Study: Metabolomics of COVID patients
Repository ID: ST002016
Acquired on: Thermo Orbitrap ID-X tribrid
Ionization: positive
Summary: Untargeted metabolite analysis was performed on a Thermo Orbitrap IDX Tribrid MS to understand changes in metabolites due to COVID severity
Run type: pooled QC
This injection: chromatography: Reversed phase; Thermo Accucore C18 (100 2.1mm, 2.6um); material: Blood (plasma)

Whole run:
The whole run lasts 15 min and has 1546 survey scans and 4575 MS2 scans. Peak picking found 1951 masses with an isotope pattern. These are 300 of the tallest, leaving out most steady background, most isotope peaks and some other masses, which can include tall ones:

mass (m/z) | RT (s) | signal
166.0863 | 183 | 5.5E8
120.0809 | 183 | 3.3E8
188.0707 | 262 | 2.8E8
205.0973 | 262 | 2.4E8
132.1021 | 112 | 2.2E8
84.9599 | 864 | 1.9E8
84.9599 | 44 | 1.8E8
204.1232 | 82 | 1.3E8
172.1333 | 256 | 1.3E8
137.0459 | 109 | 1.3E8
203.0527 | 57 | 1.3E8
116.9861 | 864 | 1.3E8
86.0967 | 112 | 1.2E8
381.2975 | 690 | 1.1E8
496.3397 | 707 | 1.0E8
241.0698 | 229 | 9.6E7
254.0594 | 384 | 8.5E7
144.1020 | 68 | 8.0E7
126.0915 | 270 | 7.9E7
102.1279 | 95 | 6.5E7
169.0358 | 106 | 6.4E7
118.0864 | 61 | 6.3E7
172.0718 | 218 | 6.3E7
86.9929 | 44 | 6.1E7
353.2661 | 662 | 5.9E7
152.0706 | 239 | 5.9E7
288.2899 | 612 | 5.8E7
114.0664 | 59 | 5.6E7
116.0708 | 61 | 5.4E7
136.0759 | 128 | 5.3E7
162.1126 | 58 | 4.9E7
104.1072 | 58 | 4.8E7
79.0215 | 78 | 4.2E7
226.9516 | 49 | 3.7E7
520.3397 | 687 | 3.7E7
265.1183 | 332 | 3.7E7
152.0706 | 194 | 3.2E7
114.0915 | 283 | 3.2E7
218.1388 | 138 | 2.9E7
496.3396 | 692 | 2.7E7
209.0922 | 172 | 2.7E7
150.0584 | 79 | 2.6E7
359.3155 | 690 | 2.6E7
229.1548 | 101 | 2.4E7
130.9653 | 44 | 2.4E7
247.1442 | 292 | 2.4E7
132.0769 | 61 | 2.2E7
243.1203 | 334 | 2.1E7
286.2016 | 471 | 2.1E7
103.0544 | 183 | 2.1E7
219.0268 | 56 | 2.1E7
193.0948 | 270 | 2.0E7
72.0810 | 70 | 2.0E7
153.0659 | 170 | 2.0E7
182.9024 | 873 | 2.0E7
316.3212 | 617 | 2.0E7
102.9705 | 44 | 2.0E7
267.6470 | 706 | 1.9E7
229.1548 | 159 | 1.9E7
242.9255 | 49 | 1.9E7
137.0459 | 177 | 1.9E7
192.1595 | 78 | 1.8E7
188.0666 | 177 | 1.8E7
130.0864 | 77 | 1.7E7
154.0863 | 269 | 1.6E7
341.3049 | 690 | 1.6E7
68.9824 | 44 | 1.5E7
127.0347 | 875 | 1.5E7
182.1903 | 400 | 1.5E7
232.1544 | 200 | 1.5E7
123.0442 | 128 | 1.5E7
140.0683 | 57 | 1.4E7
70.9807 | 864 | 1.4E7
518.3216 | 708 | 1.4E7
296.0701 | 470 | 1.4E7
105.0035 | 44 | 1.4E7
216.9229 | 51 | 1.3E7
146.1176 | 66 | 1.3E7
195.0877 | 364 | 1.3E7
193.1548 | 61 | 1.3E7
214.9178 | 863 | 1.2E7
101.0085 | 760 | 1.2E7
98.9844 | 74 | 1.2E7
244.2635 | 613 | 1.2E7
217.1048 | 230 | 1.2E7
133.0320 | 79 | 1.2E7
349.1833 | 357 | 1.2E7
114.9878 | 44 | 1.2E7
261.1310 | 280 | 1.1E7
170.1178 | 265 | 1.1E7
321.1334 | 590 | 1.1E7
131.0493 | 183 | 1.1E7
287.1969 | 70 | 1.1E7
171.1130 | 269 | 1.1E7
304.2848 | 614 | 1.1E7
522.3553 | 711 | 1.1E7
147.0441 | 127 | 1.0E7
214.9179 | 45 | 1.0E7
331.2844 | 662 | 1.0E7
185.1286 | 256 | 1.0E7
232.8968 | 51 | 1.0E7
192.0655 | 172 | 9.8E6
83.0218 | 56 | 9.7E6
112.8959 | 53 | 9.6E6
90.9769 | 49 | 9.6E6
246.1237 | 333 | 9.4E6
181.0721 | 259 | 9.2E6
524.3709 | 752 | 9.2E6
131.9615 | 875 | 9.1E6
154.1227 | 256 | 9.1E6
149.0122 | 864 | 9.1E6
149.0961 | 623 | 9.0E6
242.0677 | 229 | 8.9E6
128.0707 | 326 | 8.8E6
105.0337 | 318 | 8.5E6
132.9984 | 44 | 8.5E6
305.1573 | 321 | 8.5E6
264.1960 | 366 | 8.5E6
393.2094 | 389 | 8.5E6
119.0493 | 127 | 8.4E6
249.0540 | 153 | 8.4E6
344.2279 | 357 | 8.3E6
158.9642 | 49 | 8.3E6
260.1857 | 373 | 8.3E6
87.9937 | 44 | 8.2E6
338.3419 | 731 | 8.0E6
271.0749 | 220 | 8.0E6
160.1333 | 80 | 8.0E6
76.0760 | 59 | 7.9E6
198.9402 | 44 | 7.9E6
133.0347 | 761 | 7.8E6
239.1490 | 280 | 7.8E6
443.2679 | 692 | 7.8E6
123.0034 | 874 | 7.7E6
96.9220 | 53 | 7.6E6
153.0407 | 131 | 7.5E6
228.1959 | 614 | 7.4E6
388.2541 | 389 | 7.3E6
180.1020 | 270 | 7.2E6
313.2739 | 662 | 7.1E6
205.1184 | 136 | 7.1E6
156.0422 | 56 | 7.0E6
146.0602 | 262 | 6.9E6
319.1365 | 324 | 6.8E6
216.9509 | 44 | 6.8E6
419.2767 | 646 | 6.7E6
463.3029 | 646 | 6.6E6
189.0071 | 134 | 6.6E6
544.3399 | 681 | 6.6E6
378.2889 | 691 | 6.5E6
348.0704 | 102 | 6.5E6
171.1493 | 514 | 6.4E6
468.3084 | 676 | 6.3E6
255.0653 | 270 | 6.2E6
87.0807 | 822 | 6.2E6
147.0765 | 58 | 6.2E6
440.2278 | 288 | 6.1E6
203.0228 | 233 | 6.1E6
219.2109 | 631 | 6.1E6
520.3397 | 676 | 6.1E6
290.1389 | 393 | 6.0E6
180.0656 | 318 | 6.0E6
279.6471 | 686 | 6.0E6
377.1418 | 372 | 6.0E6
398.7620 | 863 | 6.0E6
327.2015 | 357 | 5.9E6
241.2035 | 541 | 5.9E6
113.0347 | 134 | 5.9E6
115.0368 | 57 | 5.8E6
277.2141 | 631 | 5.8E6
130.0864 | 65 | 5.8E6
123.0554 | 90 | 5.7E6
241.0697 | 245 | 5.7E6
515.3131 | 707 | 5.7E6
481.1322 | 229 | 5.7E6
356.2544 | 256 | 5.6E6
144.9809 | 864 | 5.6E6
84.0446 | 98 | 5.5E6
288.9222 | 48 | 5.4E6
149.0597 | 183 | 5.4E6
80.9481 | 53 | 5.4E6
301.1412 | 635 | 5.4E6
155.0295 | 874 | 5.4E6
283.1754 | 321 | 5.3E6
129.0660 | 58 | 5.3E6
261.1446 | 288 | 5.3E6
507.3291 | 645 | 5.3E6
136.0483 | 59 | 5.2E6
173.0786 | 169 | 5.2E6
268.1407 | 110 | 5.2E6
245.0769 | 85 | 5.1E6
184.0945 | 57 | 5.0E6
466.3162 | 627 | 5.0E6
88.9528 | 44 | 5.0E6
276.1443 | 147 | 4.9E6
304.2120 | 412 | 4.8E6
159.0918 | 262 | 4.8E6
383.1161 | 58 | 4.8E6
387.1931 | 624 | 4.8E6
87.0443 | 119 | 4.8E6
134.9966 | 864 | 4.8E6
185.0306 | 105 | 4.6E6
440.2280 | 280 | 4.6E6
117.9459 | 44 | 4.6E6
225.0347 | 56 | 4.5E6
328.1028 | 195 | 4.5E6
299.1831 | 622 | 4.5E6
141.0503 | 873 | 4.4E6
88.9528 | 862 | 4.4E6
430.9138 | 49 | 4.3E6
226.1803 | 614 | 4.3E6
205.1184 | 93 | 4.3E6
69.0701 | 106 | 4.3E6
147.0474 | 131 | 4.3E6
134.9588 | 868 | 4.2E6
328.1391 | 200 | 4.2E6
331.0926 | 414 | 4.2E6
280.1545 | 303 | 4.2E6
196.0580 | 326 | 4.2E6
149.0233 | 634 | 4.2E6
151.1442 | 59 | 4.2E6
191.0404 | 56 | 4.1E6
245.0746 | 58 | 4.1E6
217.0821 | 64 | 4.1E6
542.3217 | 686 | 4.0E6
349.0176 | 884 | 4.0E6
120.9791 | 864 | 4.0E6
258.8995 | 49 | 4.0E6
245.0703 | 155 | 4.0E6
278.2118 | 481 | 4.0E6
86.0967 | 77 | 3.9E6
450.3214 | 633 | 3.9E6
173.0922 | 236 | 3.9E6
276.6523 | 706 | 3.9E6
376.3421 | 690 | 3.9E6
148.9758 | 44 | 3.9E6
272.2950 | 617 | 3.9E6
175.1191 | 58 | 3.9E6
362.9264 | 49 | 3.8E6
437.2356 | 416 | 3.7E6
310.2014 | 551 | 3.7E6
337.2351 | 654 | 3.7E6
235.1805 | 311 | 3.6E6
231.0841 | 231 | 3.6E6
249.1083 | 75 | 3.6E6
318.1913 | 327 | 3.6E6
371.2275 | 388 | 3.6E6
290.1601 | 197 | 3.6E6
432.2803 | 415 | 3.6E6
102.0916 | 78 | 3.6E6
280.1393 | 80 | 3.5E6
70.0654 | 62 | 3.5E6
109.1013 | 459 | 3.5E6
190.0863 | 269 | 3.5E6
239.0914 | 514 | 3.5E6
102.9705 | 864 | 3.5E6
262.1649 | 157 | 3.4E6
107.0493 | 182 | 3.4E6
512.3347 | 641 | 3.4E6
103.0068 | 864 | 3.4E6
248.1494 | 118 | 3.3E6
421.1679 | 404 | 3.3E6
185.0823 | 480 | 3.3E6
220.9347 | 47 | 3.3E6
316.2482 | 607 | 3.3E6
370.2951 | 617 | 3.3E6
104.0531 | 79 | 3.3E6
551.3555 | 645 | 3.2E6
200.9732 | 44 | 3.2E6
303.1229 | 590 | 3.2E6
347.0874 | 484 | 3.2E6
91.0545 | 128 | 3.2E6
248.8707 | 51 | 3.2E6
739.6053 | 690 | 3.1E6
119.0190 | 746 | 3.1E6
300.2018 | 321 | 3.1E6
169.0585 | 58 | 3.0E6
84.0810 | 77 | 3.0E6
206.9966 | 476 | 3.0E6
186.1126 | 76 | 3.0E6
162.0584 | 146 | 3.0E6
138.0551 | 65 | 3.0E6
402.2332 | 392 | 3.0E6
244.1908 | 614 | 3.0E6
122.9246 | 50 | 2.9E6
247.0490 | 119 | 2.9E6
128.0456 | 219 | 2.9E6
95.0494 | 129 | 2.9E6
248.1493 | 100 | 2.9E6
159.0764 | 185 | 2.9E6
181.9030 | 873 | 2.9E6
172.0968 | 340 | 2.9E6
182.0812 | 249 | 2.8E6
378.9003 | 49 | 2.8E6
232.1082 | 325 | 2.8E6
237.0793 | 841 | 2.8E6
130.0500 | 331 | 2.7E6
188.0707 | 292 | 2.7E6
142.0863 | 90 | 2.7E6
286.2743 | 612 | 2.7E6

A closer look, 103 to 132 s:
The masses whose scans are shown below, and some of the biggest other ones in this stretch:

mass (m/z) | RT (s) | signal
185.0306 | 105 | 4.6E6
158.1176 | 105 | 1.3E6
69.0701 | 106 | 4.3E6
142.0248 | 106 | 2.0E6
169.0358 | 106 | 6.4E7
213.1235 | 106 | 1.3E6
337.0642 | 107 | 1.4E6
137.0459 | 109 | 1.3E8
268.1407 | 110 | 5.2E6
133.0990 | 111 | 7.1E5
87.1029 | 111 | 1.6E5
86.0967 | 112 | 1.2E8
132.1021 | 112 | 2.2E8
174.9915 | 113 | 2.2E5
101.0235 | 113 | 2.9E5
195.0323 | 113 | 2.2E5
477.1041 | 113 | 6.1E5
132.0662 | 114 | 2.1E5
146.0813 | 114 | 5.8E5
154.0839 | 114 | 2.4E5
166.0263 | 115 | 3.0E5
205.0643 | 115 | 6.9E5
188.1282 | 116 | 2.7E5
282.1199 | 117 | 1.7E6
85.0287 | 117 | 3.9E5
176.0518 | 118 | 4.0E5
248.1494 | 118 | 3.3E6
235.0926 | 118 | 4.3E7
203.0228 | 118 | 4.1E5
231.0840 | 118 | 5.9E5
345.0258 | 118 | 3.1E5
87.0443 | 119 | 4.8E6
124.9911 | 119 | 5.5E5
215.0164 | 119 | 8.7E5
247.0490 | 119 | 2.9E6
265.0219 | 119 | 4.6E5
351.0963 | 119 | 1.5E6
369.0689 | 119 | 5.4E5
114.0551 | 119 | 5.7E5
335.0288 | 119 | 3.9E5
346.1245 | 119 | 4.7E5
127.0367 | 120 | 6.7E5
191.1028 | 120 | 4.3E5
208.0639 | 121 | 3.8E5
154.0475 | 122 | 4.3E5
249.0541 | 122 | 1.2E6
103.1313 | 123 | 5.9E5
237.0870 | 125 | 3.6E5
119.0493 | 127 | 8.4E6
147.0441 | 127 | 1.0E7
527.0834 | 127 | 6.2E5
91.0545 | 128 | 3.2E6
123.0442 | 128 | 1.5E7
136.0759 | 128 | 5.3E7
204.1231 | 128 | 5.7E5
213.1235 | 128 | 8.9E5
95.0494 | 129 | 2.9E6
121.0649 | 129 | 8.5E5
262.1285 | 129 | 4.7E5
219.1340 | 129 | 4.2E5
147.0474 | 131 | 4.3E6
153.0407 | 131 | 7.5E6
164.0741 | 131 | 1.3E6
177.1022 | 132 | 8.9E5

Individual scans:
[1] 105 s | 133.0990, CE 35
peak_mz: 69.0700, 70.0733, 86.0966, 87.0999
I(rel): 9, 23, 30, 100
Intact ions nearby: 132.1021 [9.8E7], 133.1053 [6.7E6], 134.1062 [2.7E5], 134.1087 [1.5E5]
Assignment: Small ions: 86.0966 C5H12N+, 69.0700 C5H9+. No confident formula. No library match. The spectrum may be mixed.

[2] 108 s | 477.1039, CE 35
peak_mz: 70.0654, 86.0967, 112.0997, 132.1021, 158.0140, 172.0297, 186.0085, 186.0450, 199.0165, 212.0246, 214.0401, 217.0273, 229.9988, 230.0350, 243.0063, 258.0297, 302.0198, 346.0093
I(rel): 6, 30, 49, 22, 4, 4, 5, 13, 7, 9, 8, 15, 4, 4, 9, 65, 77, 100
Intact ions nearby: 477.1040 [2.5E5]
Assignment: Small ions: 132.1021 C6H14NO2+, 86.0967 C5H12N+, 70.0654 C4H8N+. No confident formula. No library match.

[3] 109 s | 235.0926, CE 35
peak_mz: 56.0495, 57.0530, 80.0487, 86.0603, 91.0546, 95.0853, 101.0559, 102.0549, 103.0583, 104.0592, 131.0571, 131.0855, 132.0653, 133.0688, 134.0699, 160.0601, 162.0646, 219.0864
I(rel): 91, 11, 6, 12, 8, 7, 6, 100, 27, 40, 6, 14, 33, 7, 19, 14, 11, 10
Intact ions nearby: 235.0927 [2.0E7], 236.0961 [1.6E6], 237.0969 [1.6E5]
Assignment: [M+H]+ of C8H14N2O6; best candidate, uncertain: Ethylenediaminetriacetic acid, O=C(O)CNCCN(CC(=O)O)CC(=O)O. Estimated probability 0.60.
Candidates for C8H14N2O6 [M+H]+, with the chance of each: Ethylenediaminetriacetic acid, O=C(O)CNCCN(CC(=O)O)CC(=O)O, p=0.60; something else, p=0.40
Peak assignments: m/z 160.0601 C6H10NO4+; m/z 132.0653 C5H10NO3+; m/z 102.0549 C4H8NO2+; m/z 95.0853 C7H11+; m/z 91.0546 C7H7+; m/z 86.0603 C4H8NO+; m/z 80.0487 C5H6N+; m/z 56.0495 C3H6N+

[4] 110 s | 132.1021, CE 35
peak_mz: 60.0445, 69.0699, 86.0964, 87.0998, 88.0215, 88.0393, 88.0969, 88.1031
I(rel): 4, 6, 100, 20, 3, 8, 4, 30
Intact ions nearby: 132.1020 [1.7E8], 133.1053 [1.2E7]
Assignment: [M+H]+ of C6H13NO2; a weak lead is Isoleucine, CCC(C)C(N)C(=O)O or something close to it. Estimated probability 0.59. Class: Carboxylic acids and derivatives.
Peak assignments: m/z 88.0393 C3H6NO2+; m/z 86.0964 C5H12N+; m/z 69.0699 C5H9+

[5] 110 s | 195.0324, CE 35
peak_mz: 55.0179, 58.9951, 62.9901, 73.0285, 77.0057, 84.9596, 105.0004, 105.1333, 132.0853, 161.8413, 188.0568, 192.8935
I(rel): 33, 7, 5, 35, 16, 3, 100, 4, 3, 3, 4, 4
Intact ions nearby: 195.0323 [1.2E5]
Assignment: Likely formula C6H10O5S ([M+H]+, ion C6H11O5S+). Estimated probability 0.93.
Candidates for C6H10O5S [M+H]+, with the chance of each: 3-(2-carboxyethylsulfinyl)propanoic acid, O=C(O)CCS(=O)CCC(=O)O, p=0.41; something else, p=0.59
Peak assignments: m/z 105.0004 C3H5O2S+; m/z 77.0057 C2H5OS+; m/z 73.0285 C3H5O2+; m/z 62.9901 CH3OS+; m/z 58.9951 C2H3S+; m/z 55.0179 C3H3O+

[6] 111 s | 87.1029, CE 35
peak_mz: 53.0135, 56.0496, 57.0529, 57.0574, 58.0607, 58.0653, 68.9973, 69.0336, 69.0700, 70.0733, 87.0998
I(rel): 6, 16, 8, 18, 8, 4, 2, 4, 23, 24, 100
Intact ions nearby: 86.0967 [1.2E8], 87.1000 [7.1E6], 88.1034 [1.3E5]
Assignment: Small ions: 58.0653 C3H8N+. No confident formula. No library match.

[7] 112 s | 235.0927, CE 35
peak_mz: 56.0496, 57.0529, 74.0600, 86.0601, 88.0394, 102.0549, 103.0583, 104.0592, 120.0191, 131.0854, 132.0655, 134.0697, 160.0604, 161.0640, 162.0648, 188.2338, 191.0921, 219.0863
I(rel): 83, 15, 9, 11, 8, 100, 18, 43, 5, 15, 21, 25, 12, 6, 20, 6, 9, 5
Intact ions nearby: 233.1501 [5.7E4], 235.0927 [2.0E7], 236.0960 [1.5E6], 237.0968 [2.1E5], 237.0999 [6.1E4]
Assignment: [M+H]+ of C8H14N2O6; best candidate, uncertain: Ethylenediaminetriacetic acid, O=C(O)CNCCN(CC(=O)O)CC(=O)O. Estimated probability 0.61.
Candidates for C8H14N2O6 [M+H]+, with the chance of each: Ethylenediaminetriacetic acid, O=C(O)CNCCN(CC(=O)O)CC(=O)O, p=0.61; something else, p=0.39
Peak assignments: m/z 160.0604 C6H10NO4+; m/z 132.0655 C5H10NO3+; m/z 102.0549 C4H8NO2+; m/z 88.0394 C3H6NO2+; m/z 86.0601 C4H8NO+; m/z 74.0600 C3H8NO+; m/z 56.0496 C3H6N+

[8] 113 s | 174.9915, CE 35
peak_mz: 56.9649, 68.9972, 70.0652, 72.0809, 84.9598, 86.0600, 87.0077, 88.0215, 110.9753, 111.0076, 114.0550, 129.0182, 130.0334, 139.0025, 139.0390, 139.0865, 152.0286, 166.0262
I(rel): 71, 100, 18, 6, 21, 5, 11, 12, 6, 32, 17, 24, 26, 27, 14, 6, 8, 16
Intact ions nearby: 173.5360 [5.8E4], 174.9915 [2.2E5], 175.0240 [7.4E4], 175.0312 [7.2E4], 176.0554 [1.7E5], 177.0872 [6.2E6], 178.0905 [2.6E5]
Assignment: Small ions: 129.0182 C5H5O4+, 111.0076 C5H3O3+, 87.0077 C3H3O3+. No confident formula. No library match.

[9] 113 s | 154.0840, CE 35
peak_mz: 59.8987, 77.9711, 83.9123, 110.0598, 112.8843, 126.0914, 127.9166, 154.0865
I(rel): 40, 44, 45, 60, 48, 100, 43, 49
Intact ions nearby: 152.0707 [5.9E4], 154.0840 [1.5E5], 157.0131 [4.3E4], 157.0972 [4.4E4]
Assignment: Comes out with scan 4, and together they fit one molecule, C6H13NO2, as [M+H]+ there and [M+Na]+ here. So this ion is probably C6H13NNaO2+.

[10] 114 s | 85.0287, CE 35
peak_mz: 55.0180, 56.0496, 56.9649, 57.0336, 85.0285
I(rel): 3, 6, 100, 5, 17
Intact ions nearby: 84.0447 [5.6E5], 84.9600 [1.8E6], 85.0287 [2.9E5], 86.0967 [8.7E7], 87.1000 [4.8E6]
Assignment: Composition C4H5O2+; not identified further. May be an in-source fragment. Much of the strong signal is not assigned to this ion. The spectrum may be mixed.

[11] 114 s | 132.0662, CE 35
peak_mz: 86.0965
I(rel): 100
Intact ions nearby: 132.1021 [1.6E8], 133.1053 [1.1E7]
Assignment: Best ion formula, uncertain: C5H10NO3+. This scan alone may not settle the call. Much of the strong signal is not assigned to this ion. The spectrum may be mixed.

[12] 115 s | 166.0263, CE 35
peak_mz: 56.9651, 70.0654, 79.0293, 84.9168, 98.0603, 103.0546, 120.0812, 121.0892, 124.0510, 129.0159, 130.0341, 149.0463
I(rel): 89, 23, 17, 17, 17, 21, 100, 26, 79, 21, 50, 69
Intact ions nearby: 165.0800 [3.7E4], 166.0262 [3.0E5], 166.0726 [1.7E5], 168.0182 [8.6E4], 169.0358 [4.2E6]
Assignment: Best ion formula, uncertain: C6H9KNO2+. Another ion of the same compound would help confirm this. Much of the strong signal is not assigned to this ion.

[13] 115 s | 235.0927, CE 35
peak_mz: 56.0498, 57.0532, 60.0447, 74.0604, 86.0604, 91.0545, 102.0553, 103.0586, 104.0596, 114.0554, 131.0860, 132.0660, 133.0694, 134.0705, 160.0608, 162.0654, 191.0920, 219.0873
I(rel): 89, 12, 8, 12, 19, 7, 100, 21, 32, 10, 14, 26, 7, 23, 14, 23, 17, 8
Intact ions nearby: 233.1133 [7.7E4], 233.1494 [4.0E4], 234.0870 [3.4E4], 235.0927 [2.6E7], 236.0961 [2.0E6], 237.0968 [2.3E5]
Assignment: [M+H]+ of C8H14N2O6; best candidate, uncertain: Ethylenediaminetriacetic acid, O=C(O)CNCCN(CC(=O)O)CC(=O)O. Estimated probability 0.61.
Candidates for C8H14N2O6 [M+H]+, with the chance of each: Ethylenediaminetriacetic acid, O=C(O)CNCCN(CC(=O)O)CC(=O)O, p=0.61; something else, p=0.39
Peak assignments: m/z 160.0608 C6H10NO4+; m/z 132.0660 C5H10NO3+; m/z 114.0554 C5H8NO2+; m/z 102.0553 C4H8NO2+; m/z 91.0545 C7H7+; m/z 86.0604 C4H8NO+; m/z 74.0604 C3H8NO+; m/z 60.0447 C2H6NO+; m/z 56.0498 C3H6N+

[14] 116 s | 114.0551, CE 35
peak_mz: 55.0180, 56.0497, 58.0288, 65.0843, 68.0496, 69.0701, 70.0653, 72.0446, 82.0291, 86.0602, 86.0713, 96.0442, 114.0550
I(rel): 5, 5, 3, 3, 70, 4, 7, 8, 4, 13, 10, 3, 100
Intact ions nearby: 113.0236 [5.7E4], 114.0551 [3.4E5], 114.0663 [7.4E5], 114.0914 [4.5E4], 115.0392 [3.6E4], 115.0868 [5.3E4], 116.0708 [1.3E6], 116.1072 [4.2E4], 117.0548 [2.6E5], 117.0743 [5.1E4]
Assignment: Likely formula C5H7NO2 ([M+H]+, ion C5H8NO2+). Estimated probability 0.72. The spectrum may be mixed.
Peak assignments: m/z 114.0550 C5H8NO2+ (precursor); m/z 96.0442 C5H6NO+; m/z 86.0602 C4H8NO+; m/z 82.0291 C4H4NO+; m/z 72.0446 C3H6NO+; m/z 70.0653 C4H8N+; m/z 68.0496 C4H6N+; m/z 58.0288 C2H4NO+; m/z 56.0497 C3H6N+; m/z 55.0180 C3H3O+

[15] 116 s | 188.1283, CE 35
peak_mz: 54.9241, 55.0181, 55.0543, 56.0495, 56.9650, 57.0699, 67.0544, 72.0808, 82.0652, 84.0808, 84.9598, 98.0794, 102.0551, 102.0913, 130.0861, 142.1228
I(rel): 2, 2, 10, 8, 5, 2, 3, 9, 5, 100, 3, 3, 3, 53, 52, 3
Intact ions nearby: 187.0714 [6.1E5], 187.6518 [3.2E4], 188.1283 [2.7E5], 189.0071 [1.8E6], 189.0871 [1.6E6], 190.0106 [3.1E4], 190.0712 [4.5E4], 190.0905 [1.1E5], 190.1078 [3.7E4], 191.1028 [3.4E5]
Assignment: Likely formula C9H17NO3 ([M+H]+, ion C9H18NO3+). Estimated probability 0.97.
Candidates for C9H17NO3 [M+H]+, with the chance of each: CCC(NC(C)CC(C)=O)C(=O)O (in silico), p=0.20; CC(=O)CC(C)NC(C)(C)C(=O)O, p=0.12; 3-methyl-2-(3-oxobutylamino)butanoic acid, CC(=O)CCNC(C(=O)O)C(C)C, p=0.03; something else, p=0.65
Peak assignments: m/z 130.0861 C6H12NO2+; m/z 102.0913 C5H12NO+; m/z 84.0808 C5H10N+; m/z 82.0652 C5H8N+; m/z 72.0808 C4H10N+; m/z 56.0495 C3H6N+; m/z 55.0543 C4H7+

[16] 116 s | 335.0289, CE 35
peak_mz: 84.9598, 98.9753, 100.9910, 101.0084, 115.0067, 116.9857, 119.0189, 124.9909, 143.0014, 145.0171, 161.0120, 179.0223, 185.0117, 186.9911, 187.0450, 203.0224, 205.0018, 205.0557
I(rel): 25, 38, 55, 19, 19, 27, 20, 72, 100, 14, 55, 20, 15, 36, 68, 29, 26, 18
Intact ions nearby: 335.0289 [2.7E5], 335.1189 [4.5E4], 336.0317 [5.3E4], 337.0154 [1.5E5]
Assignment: No confident formula. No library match.

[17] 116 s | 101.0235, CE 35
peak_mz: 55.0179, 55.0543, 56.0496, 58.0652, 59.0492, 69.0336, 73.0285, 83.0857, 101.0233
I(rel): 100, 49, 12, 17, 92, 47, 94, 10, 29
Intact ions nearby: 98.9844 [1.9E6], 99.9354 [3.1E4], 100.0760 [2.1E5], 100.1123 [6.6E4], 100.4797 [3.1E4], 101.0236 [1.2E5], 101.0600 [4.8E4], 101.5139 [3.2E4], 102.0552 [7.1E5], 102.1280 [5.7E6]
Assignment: Composition C4H5O3+; not identified further.

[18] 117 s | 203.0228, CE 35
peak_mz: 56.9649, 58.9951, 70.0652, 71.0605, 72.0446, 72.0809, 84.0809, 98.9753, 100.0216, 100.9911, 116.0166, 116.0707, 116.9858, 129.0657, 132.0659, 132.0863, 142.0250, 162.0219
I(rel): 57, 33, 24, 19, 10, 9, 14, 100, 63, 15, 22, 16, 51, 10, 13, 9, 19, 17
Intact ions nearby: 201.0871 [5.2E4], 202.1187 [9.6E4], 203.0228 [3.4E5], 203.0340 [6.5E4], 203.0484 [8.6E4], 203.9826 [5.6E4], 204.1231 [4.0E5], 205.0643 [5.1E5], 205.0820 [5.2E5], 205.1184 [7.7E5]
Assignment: Mass differences fit C6H10O4 to 56.9649. Small ions: 72.0446 C3H6NO+, 71.0605 C3H7N2+, 70.0652 C4H8N+. No confident formula. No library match.

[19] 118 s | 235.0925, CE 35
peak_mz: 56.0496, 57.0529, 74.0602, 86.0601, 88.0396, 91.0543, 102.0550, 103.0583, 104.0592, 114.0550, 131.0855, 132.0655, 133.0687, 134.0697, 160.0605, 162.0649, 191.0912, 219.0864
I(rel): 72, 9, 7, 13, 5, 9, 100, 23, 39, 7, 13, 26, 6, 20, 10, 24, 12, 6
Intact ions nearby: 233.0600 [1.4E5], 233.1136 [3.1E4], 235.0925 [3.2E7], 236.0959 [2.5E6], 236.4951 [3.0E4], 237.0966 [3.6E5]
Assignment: [M+H]+ of C8H14N2O6; best candidate, uncertain: Ethylenediaminetriacetic acid, O=C(O)CNCCN(CC(=O)O)CC(=O)O. Estimated probability 0.61.
Candidates for C8H14N2O6 [M+H]+, with the chance of each: Ethylenediaminetriacetic acid, O=C(O)CNCCN(CC(=O)O)CC(=O)O, p=0.61; something else, p=0.39
Peak assignments: m/z 160.0605 C6H10NO4+; m/z 132.0655 C5H10NO3+; m/z 114.0550 C5H8NO2+; m/z 102.0550 C4H8NO2+; m/z 91.0543 C7H7+; m/z 88.0396 C3H6NO2+; m/z 86.0601 C4H8NO+; m/z 74.0602 C3H8NO+; m/z 56.0496 C3H6N+

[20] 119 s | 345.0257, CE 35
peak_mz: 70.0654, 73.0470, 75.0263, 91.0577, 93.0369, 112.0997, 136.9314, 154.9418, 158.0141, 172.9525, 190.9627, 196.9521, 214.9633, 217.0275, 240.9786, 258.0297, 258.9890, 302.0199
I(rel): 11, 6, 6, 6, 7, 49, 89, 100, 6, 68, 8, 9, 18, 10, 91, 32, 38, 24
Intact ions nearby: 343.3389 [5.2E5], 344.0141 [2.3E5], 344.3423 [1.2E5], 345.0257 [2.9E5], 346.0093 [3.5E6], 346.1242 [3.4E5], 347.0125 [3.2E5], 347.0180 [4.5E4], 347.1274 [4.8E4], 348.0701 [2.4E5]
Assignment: Mass differences fit HNCO to 302.0199. Small ions: 70.0654 C4H8N+. No confident formula. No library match.

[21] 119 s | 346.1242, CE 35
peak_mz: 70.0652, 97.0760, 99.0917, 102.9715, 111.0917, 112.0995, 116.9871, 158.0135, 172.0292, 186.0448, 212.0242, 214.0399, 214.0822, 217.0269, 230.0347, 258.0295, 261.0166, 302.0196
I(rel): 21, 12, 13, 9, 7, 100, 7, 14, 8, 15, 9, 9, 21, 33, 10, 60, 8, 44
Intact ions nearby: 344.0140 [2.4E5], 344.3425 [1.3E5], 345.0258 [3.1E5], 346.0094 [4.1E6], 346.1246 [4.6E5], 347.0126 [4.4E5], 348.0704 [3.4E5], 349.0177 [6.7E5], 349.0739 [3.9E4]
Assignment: Small ions: 111.0917 C6H11N2+, 99.0917 C5H11N2+, 97.0760 C5H9N2+, 70.0652 C4H8N+. No confident formula. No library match. The spectrum may be mixed.

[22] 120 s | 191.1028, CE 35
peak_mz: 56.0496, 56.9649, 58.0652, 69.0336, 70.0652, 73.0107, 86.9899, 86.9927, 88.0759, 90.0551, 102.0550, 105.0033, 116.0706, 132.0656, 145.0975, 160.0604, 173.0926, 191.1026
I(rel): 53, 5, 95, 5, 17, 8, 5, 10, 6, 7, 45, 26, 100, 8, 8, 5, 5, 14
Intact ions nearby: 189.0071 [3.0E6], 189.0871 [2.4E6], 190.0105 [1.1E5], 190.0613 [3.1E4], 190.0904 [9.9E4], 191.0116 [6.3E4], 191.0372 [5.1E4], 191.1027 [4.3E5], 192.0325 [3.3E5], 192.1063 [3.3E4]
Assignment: Likely formula C7H14N2O4 ([M+H]+, ion C7H15N2O4+). Estimated probability 0.94.
Candidates for C7H14N2O4 [M+H]+, with the chance of each: 2-[2-[carboxymethyl(methyl)amino]ethylamino]acetic acid, CN(CCNCC(=O)O)CC(=O)O (in silico), p=0.11; CC(NCCNCC(=O)O)C(=O)O (in silico), p=0.06; something else, p=0.83
Peak assignments: m/z 191.1026 C7H15N2O4+ (precursor); m/z 173.0926 C7H13N2O3+; m/z 160.0604 C6H10NO4+; m/z 145.0975 C6H13N2O2+; m/z 132.0656 C5H10NO3+; m/z 116.0706 C5H10NO2+; m/z 102.0550 C4H8NO2+; m/z 90.0551 C3H8NO2+; m/z 88.0759 C4H10NO+; m/z 70.0652 C4H8N+; m/z 69.0336 C4H5O+; m/z 58.0652 C3H8N+; m/z 56.0496 C3H6N+

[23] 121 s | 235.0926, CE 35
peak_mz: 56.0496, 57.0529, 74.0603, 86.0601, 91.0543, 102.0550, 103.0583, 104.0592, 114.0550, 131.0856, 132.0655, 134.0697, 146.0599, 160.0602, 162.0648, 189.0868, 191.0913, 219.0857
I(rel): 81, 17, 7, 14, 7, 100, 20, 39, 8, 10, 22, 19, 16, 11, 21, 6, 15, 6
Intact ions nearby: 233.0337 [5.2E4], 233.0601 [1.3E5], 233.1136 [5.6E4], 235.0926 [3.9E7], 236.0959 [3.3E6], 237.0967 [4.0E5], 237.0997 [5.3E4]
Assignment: [M+H]+ of C8H14N2O6; best candidate, uncertain: Ethylenediaminetriacetic acid, O=C(O)CNCCN(CC(=O)O)CC(=O)O. Estimated probability 0.61. Class: Carboxylic acids and derivatives.
Candidates for C8H14N2O6 [M+H]+, with the chance of each: Ethylenediaminetriacetic acid, O=C(O)CNCCN(CC(=O)O)CC(=O)O, p=0.61; something else, p=0.39
Peak assignments: m/z 189.0868 C7H13N2O4+; m/z 160.0602 C6H10NO4+; m/z 132.0655 C5H10NO3+; m/z 114.0550 C5H8NO2+; m/z 102.0550 C4H8NO2+; m/z 91.0543 C7H7+; m/z 86.0601 C4H8NO+; m/z 74.0603 C3H8NO+; m/z 56.0496 C3H6N+

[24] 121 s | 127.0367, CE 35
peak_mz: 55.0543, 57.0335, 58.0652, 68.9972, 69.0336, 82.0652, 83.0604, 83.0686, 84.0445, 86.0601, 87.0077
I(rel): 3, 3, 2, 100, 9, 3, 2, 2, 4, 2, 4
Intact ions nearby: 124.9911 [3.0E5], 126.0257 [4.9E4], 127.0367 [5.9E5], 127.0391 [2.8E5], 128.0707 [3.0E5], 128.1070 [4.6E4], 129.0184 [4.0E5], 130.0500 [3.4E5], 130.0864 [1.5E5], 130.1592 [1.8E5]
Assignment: Composition C4H8NaO3+; not identified further. Another ion of the same compound would help confirm this.

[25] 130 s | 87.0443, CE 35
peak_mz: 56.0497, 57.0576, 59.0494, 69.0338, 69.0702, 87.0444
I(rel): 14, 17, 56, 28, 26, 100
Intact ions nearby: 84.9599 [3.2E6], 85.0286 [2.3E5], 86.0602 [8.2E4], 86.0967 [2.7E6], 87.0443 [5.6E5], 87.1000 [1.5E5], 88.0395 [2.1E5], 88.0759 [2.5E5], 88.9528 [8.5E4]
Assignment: Likely formula C4H6O2 ([M+H]+, ion C4H7O2+). Estimated probability 0.95.
Candidates for C4H6O2 [M+H]+, with the chance of each: gamma-Butyrolactone, O=C1CCCO1, p=0.31; CC(=O)C(C)=O, p=0.07; Crotonic acid, CC=CC(=O)O, p=0.06; something else, p=0.56
Peak assignments: m/z 87.0444 C4H7O2+ (precursor); m/z 69.0338 C4H5O+; m/z 59.0494 C3H7O+

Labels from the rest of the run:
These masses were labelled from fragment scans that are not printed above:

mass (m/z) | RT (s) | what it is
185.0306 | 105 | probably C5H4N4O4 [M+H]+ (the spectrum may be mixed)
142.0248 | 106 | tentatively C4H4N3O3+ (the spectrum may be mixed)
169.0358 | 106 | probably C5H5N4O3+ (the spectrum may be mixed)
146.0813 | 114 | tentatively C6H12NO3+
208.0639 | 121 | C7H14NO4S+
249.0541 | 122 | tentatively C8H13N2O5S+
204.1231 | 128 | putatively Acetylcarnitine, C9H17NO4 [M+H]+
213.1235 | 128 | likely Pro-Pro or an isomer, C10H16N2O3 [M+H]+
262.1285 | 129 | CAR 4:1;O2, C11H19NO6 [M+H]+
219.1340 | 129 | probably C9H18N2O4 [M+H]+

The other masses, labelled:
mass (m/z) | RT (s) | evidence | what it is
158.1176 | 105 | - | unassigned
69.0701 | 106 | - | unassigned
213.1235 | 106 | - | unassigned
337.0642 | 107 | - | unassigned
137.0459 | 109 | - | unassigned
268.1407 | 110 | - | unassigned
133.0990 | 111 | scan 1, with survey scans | probably an isotope peak of 132.1021
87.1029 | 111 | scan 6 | unassigned
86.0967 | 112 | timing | probably an in-source fragment of the molecule that gives 132.1021 (tentatively Isoleucine or an isomer)
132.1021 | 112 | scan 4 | tentatively Isoleucine or an isomer, C6H13NO2 [M+H]+
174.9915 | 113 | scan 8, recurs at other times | unassigned (perhaps background, or a peak's tail)
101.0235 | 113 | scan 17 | probably C4H5O3+
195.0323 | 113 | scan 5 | probably C6H10O5S [M+H]+
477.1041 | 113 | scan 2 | unassigned
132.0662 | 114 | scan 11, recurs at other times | tentatively C5H10NO3+ (the spectrum may be mixed) (perhaps background, or a peak's tail)
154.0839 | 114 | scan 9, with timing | probably [M+Na]+ of the molecule that gives 132.1021 (tentatively Isoleucine or an isomer)
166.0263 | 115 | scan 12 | tentatively C6H9KNO2+ (the spectrum may be mixed)
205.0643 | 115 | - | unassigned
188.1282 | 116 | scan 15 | probably C9H17NO3 [M+H]+
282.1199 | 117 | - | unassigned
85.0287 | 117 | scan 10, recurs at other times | probably C4H5O2+ (the spectrum may be mixed) (perhaps background, or a peak's tail)
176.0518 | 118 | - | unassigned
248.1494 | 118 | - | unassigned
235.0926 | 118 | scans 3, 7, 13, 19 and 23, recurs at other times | tentatively Ethylenediaminetriacetic acid, C8H14N2O6 [M+H]+ (perhaps background, or a peak's tail)
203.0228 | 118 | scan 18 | unassigned
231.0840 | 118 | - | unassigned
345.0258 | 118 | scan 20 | unassigned
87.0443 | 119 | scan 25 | probably C4H6O2 [M+H]+
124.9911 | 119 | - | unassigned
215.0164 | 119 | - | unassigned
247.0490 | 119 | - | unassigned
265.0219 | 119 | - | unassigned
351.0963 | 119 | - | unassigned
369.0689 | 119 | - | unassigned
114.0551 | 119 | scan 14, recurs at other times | probably C5H7NO2 [M+H]+ (the spectrum may be mixed) (perhaps background, or a peak's tail)
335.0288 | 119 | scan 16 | unassigned
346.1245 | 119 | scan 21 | unassigned
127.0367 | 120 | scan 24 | probably C4H8NaO3+
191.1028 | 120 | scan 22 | probably C7H14N2O4 [M+H]+
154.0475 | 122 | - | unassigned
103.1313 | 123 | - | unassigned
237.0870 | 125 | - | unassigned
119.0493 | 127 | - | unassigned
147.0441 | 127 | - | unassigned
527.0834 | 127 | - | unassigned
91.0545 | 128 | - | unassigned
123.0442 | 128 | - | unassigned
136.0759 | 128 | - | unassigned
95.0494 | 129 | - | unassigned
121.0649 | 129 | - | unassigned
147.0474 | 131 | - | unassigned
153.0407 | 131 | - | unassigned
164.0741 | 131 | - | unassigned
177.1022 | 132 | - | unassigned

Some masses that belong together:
- At 112 s, 3 masses probably come from one molecule, tentatively Isoleucine or an isomer (C6H13NO2): 132.1021 [M+H]+, 154.0839 [M+Na]+ and 86.0967 fragment.